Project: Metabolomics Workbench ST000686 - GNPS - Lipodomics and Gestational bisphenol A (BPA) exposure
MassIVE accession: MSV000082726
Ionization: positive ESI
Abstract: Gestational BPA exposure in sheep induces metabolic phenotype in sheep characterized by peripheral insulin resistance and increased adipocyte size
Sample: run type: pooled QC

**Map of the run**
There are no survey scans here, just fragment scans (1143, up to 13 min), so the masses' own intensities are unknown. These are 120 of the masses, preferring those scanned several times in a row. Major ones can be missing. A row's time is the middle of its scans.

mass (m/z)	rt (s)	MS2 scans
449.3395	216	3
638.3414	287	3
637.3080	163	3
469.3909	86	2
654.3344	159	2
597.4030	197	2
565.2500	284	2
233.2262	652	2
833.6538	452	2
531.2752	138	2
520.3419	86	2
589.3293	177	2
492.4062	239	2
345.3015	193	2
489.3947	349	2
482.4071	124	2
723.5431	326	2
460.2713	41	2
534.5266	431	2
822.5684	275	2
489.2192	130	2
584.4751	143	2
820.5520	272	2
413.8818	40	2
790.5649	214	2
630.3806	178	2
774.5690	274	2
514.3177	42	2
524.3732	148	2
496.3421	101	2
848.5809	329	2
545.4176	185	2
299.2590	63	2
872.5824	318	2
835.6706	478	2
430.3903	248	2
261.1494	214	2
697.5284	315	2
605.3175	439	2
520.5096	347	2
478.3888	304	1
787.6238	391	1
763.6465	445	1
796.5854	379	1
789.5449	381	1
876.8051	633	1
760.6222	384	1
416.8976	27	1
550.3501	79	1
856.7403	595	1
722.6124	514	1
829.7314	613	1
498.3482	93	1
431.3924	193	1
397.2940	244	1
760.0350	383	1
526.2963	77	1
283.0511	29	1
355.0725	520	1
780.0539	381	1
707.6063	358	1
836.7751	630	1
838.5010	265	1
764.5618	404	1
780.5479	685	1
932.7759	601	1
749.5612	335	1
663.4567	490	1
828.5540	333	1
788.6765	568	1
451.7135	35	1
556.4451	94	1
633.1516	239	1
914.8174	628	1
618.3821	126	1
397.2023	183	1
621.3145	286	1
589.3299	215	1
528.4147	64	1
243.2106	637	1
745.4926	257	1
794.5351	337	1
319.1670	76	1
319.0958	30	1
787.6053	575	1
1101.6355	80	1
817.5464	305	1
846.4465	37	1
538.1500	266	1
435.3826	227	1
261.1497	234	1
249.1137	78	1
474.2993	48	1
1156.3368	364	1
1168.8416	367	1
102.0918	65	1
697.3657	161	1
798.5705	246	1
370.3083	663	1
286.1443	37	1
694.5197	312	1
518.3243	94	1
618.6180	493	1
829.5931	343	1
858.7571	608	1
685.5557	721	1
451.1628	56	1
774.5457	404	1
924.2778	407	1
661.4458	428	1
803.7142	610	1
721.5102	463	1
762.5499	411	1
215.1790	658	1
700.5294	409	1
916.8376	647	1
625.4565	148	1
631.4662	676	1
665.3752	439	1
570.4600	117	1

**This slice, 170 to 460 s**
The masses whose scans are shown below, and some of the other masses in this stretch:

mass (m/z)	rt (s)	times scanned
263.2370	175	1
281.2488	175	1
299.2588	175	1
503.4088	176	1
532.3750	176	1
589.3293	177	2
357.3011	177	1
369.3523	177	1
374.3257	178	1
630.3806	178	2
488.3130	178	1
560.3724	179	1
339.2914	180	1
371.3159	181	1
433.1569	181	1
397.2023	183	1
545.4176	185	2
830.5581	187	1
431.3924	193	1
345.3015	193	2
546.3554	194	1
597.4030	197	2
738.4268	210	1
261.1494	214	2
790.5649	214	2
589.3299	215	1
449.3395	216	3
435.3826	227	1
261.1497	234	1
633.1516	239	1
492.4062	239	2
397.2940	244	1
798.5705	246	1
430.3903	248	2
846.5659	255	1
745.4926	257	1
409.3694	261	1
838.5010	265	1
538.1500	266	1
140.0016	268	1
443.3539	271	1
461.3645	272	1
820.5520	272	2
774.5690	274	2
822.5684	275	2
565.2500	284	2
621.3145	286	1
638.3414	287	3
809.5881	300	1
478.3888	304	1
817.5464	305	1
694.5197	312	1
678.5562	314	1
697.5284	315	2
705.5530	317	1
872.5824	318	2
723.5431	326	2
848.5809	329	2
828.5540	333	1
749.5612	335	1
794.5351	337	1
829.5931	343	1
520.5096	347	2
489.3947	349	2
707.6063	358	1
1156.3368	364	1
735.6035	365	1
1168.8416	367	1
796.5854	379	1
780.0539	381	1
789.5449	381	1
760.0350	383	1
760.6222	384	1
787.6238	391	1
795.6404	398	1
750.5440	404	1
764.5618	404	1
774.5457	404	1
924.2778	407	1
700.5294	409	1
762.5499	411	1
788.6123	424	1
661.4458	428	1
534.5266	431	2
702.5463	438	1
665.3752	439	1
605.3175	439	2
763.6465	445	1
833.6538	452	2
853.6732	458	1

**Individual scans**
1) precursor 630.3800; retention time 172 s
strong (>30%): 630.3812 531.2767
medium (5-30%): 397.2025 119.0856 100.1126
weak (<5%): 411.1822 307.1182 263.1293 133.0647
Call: Small ions: 119.0856 C9H11+, 100.1126 C6H14N+. Candidate ion formulas, none certain: C32H57NO9P+ 0.16; C39H52NO6+ 0.11. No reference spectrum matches.

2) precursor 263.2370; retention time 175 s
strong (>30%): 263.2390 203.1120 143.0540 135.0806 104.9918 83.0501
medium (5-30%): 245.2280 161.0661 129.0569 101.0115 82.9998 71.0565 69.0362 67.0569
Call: Small ions: 83.0501 C5H7O+. No formula scored well. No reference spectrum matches.

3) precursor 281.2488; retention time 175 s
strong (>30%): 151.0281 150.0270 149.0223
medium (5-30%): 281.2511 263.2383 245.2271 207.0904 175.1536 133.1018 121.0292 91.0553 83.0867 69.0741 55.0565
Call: The ion is C18H33O2+. Another ion of the same compound would help confirm this. Some main peaks are unassigned, so the spectrum may be mixed.

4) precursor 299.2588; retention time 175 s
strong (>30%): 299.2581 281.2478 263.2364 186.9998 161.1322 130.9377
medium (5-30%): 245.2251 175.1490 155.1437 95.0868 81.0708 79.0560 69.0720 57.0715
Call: Likely formula C18H34O3 ([M+H]+, ion C18H35O3+).

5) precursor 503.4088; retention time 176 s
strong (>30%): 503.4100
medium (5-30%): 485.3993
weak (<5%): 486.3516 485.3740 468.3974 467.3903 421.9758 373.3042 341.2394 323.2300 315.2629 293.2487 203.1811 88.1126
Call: Mass differences fit H2O to 485.3993. Small ions: 88.1126 C5H14N+. No formula scored well. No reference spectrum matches.

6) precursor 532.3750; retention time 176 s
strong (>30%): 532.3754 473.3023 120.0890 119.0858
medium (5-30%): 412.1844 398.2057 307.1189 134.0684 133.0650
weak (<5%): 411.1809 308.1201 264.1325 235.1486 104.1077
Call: Mass differences fit C3H9N to 473.3023. Small ions: 119.0858 C9H11+. No formula scored well. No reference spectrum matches.

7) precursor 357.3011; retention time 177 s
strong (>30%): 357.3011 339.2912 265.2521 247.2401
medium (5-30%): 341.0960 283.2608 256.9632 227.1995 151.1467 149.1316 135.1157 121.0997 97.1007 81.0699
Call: Likely formula C21H40O4 ([M+H]+, ion C21H41O4+). (p = 0.92). Class: Glycerolipids. This scan alone may not settle the call.
Peak formulas, by exact mass: 357.3011 C21H41O4+ (precursor); 339.2912 C21H39O3+ loss of H2O; 265.2521 C18H33O+ loss of C3H8O3; 227.1995 C14H27O2+; 149.1316 C11H17+; 97.1007 C7H13+; 81.0699 C6H9+

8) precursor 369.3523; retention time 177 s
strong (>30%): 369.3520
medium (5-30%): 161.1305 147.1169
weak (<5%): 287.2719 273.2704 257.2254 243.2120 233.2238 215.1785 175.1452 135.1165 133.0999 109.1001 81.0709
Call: The ion is C27H45+. (p = 0.97).
Peak formulas, by exact mass: 369.3520 C27H45+ (precursor); 287.2719 C21H35+ loss of C6H10; 257.2254 C19H29+; 243.2120 C18H27+; 215.1785 C16H23+; 147.1169 C11H15+; 135.1165 C10H15+; 109.1001 C8H13+; 81.0709 C6H9+
Chance of each structure for C27H46O [M+H-H2O]+: Cholesterol, CC(C)CCCC(C)C1CCC2C3CC=C4CC(O)CCC4(C)C3CCC12C: 0.27; CC(C)CCCC(C)C1CCC2C3CC(O)C45CC4CCC5(C)C3CCC12C: 0.06; CC(C)CCCC(C)C1CCC2C3CC(O)C4=CCCCC4(C)C3CCC12C: 0.05; something else: 0.62

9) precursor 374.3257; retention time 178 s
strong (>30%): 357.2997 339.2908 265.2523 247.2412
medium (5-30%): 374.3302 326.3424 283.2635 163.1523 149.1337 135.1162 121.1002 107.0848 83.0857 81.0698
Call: Comes out with scan 7, and the two masses fit one molecule, C21H40O4, as [M+H]+ there and [M+NH4]+ here. Probably MG 18:1, C21H40O4, as [M+NH4]+. (p = 0.90).
Peak formulas, by exact mass: 374.3302 C21H44NO4+ (precursor); 357.2997 C21H41O4+ loss of NH3; 339.2908 C21H39O3+ loss of H2O + NH3; 283.2635 C18H35O2+ loss of C3H9NO2; 265.2523 C18H33O+; 247.2412 C18H31+; 149.1337 C11H17+; 135.1162 C10H15+; 121.1002 C9H13+; 107.0848 C8H11+; 83.0857 C6H11+; 81.0698 C6H9+

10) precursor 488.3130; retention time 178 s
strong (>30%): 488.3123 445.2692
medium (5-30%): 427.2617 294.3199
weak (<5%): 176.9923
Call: Tentatively the lipid LPE O-18:1 (C23H48NO6P, [M+Na]+). (p = 0.69).
Peak formulas, by exact mass: 488.3123 C23H48NNaO6P+ (precursor); 445.2692 C21H43NaO6P+ loss of C2H5N; 427.2617 C21H41NaO5P+ loss of C2H7NO; 176.9923 C3H7NaO5P+

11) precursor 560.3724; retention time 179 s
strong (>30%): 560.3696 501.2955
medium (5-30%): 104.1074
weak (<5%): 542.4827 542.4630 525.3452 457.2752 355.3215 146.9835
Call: Likely formula C27H56NO7P ([M+Na]+, ion C27H56NNaO7P+). (p = 0.94).
Peak formulas, by exact mass: 560.3696 C27H56NNaO7P+ (precursor); 501.2955 C24H47NaO7P+ loss of C3H9N; 355.3215 C22H43O3+; 146.9835 C4H4O4P+; 104.1074 C5H14NO+

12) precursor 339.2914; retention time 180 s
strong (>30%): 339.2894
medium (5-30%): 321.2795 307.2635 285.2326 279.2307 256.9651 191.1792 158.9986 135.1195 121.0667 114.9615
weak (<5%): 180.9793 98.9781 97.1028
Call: Tentative composition C21H39O3+. Possibly formed in the source.

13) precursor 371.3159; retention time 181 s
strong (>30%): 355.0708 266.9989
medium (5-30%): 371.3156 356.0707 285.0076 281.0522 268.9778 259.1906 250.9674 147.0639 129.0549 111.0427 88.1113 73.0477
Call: The ion is C22H43O4+. This scan alone may not settle the call. Some main peaks are unassigned, so the spectrum may be mixed.

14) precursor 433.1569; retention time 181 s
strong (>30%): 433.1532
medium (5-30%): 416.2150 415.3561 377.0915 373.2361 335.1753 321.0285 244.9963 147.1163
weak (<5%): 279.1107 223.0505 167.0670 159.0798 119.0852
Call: Mass differences fit C4H8 to 377.0915. Small ions: 119.0852 C9H11+. No formula scored well. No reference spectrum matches.

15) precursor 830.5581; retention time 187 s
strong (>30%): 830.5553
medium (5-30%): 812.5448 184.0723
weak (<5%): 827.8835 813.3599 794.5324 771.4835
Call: Mass differences fit H2O to 812.5448, 2 H2O to 794.5324. No formula scored well. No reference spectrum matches.

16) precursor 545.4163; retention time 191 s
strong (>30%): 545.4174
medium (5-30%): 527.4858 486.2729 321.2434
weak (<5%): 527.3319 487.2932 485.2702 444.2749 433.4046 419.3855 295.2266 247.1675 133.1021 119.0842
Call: Small ions: 133.1021 C10H13+. No formula scored well. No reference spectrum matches.

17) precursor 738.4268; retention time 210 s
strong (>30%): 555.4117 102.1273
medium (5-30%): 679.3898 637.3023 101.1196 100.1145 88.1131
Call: Small ions: 102.1273 C6H16N+, 88.1131 C5H14N+. No formula scored well. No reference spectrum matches.

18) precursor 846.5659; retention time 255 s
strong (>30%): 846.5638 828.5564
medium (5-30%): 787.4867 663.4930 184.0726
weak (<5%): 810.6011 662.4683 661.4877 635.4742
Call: Tentatively the lipid PC 38:5;O (C46H82NO9P, [M+Na]+). Another ion of the same compound would help confirm this. (p = 0.63).
Peak formulas, by exact mass: 846.5638 C46H82NNaO9P+ (precursor); 828.5564 C46H80NNaO8P+ loss of H2O; 787.4867 C43H73NaO9P+ loss of C3H9N

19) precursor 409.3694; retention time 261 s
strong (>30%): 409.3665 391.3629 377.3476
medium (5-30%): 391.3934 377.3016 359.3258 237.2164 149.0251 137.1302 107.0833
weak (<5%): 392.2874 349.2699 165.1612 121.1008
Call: Small ions: 121.1008 C9H13+. No formula scored well. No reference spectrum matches.

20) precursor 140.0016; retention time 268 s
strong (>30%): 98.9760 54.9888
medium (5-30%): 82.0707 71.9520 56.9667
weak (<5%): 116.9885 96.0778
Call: Reads as inorganic or metal-containing ion. (p = 0.80)

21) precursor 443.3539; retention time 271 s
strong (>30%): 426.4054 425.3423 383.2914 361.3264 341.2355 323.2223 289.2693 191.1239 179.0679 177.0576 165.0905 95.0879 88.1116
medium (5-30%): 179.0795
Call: Tentative composition C29H47O3+.

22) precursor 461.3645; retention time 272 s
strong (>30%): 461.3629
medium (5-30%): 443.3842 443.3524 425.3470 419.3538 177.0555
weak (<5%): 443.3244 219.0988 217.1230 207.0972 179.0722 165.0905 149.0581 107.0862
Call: The ion is C29H49O4+. This scan alone may not settle the call. (p = 0.96).
Peak formulas, by exact mass: 461.3629 C29H49O4+ (precursor); 443.3524 C29H47O3+ loss of H2O; 419.3538 C27H47O3+ loss of C2H2O; 217.1230 C14H17O2+; 177.0555 C10H9O3+; 165.0905 C10H13O2+; 107.0862 C8H11+
Chance of each structure for C29H48O4 [M+H]+: Cc1c(C)c2c(c(C(=O)O)c1O)CCC(C)(CCCC(C)CCCC(C)CCCC(C)C)O2: 0.25; Cc1c(O)c(C)c(C(=O)O)c2c1CCC(C)(CCCC(C)CCCC(C)CCCC(C)C)O2: 0.21; Cc1c(O)c(C(=O)O)c(C)c2c1CCC(C)(CCCC(C)CCCC(C)CCCC(C)C)O2 (in silico): 0.04; CCCCCCCCCCCCCCCCC1(C)CCc2c(c(C)c(C)c(O)c2C(=O)O)O1: 0.03; something else: 0.47

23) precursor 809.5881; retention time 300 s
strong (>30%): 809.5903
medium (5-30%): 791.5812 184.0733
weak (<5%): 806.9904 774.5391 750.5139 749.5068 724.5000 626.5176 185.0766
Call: Tentatively the lipid PC 38:5 (C46H82NO8P, [M+H]+). What was isolated is the M+1 isotope of that ion. (p = 0.53)

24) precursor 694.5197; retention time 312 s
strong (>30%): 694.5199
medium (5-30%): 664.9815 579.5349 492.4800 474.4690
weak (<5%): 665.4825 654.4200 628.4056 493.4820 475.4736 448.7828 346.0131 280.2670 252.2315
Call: Candidate ion formulas, none certain: C40H73NO6P+ 0.26. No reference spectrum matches.

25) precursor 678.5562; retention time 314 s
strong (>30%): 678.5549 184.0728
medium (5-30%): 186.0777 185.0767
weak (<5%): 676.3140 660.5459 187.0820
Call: Candidate ion formulas, none certain: C36H77N3O6P+ 0.47. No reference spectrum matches.

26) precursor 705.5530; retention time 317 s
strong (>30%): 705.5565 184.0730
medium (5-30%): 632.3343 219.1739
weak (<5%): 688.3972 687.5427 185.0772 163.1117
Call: Tentatively the lipid SM 33:1;O3 (C38H77N2O7P, [M+H]+). (p = 0.76).
Peak formulas, by exact mass: 705.5565 C38H78N2O7P+ (precursor); 219.1739 C15H23O+; 184.0730 C5H15NO4P+; 163.1117 C11H15O+

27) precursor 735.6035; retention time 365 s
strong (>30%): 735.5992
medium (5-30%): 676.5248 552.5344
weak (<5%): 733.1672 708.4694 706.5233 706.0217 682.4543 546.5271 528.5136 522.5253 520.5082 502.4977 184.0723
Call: Mass differences fit C3H9N to 676.5248. Candidate ion formulas, none certain: C40H84N2O7P+ 0.13. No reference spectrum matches.

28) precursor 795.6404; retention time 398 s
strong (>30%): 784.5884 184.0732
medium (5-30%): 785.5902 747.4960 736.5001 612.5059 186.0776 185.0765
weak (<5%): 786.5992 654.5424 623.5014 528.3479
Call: Tentatively the lipid SM 41:4;O2 (C46H87N2O6P, [M+H]+).

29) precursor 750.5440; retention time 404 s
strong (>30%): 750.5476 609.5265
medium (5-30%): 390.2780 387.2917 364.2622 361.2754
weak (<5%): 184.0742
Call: Tentative composition C43H77NO7P+. This scan alone may not settle the call. (p = 0.76).
Peak formulas, by exact mass: 750.5476 C43H77NO7P+ (precursor); 609.5265 C41H69O3+; 387.2917 C25H39O3+; 361.2754 C23H37O3+; 184.0742 C5H15NO4P+

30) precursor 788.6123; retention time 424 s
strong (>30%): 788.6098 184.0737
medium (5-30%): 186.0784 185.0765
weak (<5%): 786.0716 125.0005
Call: Tentative composition C44H85NO8P+. What was isolated is the M+2 isotope of that ion. (p = 0.76)

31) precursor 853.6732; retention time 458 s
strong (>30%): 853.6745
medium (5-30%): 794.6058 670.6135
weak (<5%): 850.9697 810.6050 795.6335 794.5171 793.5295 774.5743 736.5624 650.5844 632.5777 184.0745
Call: Probably SM 42:1;O3, C47H95N2O7P, as [M+Na]+. Another ion of the same compound would help confirm this. (p = 0.80).
Peak formulas, by exact mass: 853.6745 C47H95N2NaO7P+ (precursor); 794.6058 C44H86NNaO7P+ loss of C3H9N; 736.5624 C41H80NNaO6P+

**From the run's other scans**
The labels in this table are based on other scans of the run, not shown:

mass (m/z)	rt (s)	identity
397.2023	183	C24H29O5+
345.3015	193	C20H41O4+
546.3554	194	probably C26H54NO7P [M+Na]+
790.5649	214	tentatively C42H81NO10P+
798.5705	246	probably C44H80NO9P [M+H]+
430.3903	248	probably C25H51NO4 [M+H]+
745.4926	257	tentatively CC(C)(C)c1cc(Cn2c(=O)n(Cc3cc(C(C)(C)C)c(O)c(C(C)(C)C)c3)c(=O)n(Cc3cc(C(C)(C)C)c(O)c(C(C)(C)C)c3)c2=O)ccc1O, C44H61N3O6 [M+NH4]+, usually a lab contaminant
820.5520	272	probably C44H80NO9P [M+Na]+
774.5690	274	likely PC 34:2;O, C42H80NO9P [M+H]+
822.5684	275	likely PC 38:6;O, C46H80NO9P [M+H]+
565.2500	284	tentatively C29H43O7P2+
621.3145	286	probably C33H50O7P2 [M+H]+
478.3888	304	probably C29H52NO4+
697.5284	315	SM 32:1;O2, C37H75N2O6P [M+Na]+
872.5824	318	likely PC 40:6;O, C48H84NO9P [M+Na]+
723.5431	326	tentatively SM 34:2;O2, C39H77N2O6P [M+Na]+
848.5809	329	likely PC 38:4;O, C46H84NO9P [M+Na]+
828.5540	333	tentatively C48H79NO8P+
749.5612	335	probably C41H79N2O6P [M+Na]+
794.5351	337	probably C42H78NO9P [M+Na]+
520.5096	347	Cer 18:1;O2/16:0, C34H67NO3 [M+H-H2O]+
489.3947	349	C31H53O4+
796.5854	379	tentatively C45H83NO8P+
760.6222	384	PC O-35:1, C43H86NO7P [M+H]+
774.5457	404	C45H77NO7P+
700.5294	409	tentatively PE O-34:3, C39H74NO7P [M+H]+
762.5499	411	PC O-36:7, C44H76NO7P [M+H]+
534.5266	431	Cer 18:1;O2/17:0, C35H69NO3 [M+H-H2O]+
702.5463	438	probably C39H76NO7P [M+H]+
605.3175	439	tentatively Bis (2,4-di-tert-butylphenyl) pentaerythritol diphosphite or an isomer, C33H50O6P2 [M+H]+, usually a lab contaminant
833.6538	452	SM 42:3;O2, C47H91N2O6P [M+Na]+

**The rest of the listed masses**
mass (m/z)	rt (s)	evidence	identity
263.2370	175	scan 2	unlabelled
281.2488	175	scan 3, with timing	probably [M+H-H2O]+ of the molecule that gives 299.2588 (C18H34O3)
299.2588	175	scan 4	probably C18H34O3 [M+H]+
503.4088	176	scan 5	unlabelled
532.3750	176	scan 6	unlabelled
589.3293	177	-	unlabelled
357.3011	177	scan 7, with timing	probably [M+H]+ of the molecule that gives 374.3257 (likely MG 18:1)
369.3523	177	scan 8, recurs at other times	C27H45+ (perhaps background, or a peak's tail)
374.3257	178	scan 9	likely MG 18:1, C21H40O4 [M+NH4]+
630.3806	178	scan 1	unlabelled
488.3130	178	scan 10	tentatively LPE O-18:1, C23H48NO6P [M+Na]+
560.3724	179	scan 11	probably C27H56NO7P [M+Na]+
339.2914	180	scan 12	tentatively C21H39O3+
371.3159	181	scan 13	probably C22H43O4+ (the spectrum may be mixed)
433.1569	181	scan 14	unlabelled
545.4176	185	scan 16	unlabelled
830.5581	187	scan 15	unlabelled
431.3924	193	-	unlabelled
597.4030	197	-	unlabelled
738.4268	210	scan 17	unlabelled
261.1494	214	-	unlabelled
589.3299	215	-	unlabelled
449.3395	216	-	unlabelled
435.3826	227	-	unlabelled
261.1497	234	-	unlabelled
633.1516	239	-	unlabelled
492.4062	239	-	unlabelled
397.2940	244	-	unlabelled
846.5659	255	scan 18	tentatively PC 38:5;O, C46H82NO9P [M+Na]+
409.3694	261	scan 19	unlabelled
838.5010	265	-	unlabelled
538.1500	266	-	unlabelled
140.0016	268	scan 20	probably an inorganic or metal-containing ion
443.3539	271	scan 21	tentatively C29H47O3+
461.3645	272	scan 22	probably C29H49O4+
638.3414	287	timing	probably [M+NH4]+ of the molecule that gives 621.3145 (C33H50O7P2)
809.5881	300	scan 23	perhaps an isotope peak of C46H83NO8P+
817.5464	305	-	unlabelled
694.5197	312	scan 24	unlabelled
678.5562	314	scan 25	unlabelled
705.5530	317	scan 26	tentatively SM 33:1;O3, C38H77N2O7P [M+H]+
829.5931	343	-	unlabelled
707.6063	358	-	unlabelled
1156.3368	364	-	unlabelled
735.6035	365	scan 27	unlabelled
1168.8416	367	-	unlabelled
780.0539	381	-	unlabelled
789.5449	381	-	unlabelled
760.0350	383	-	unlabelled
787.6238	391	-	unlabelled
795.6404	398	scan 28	tentatively SM 41:4;O2, C46H87N2O6P [M+H]+
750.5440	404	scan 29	tentatively C43H77NO7P+
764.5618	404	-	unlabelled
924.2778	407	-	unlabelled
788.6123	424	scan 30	perhaps an isotope peak of C44H85NO8P+
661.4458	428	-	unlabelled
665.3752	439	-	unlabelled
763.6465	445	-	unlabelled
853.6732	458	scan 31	likely SM 42:1;O3, C47H95N2O7P [M+Na]+

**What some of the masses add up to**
- At 175 s, 2 masses probably come from one molecule, C18H34O3: 299.2588 [M+H]+ and 281.2488 [M+H-H2O]+.
- At 178 s, 2 masses probably come from one molecule, likely MG 18:1 (C21H40O4): 374.3257 [M+NH4]+ and 357.3011 [M+H]+.
- At 286 s, 2 masses probably come from one molecule, C33H50O7P2: 621.3145 [M+H]+ and 638.3414 [M+NH4]+.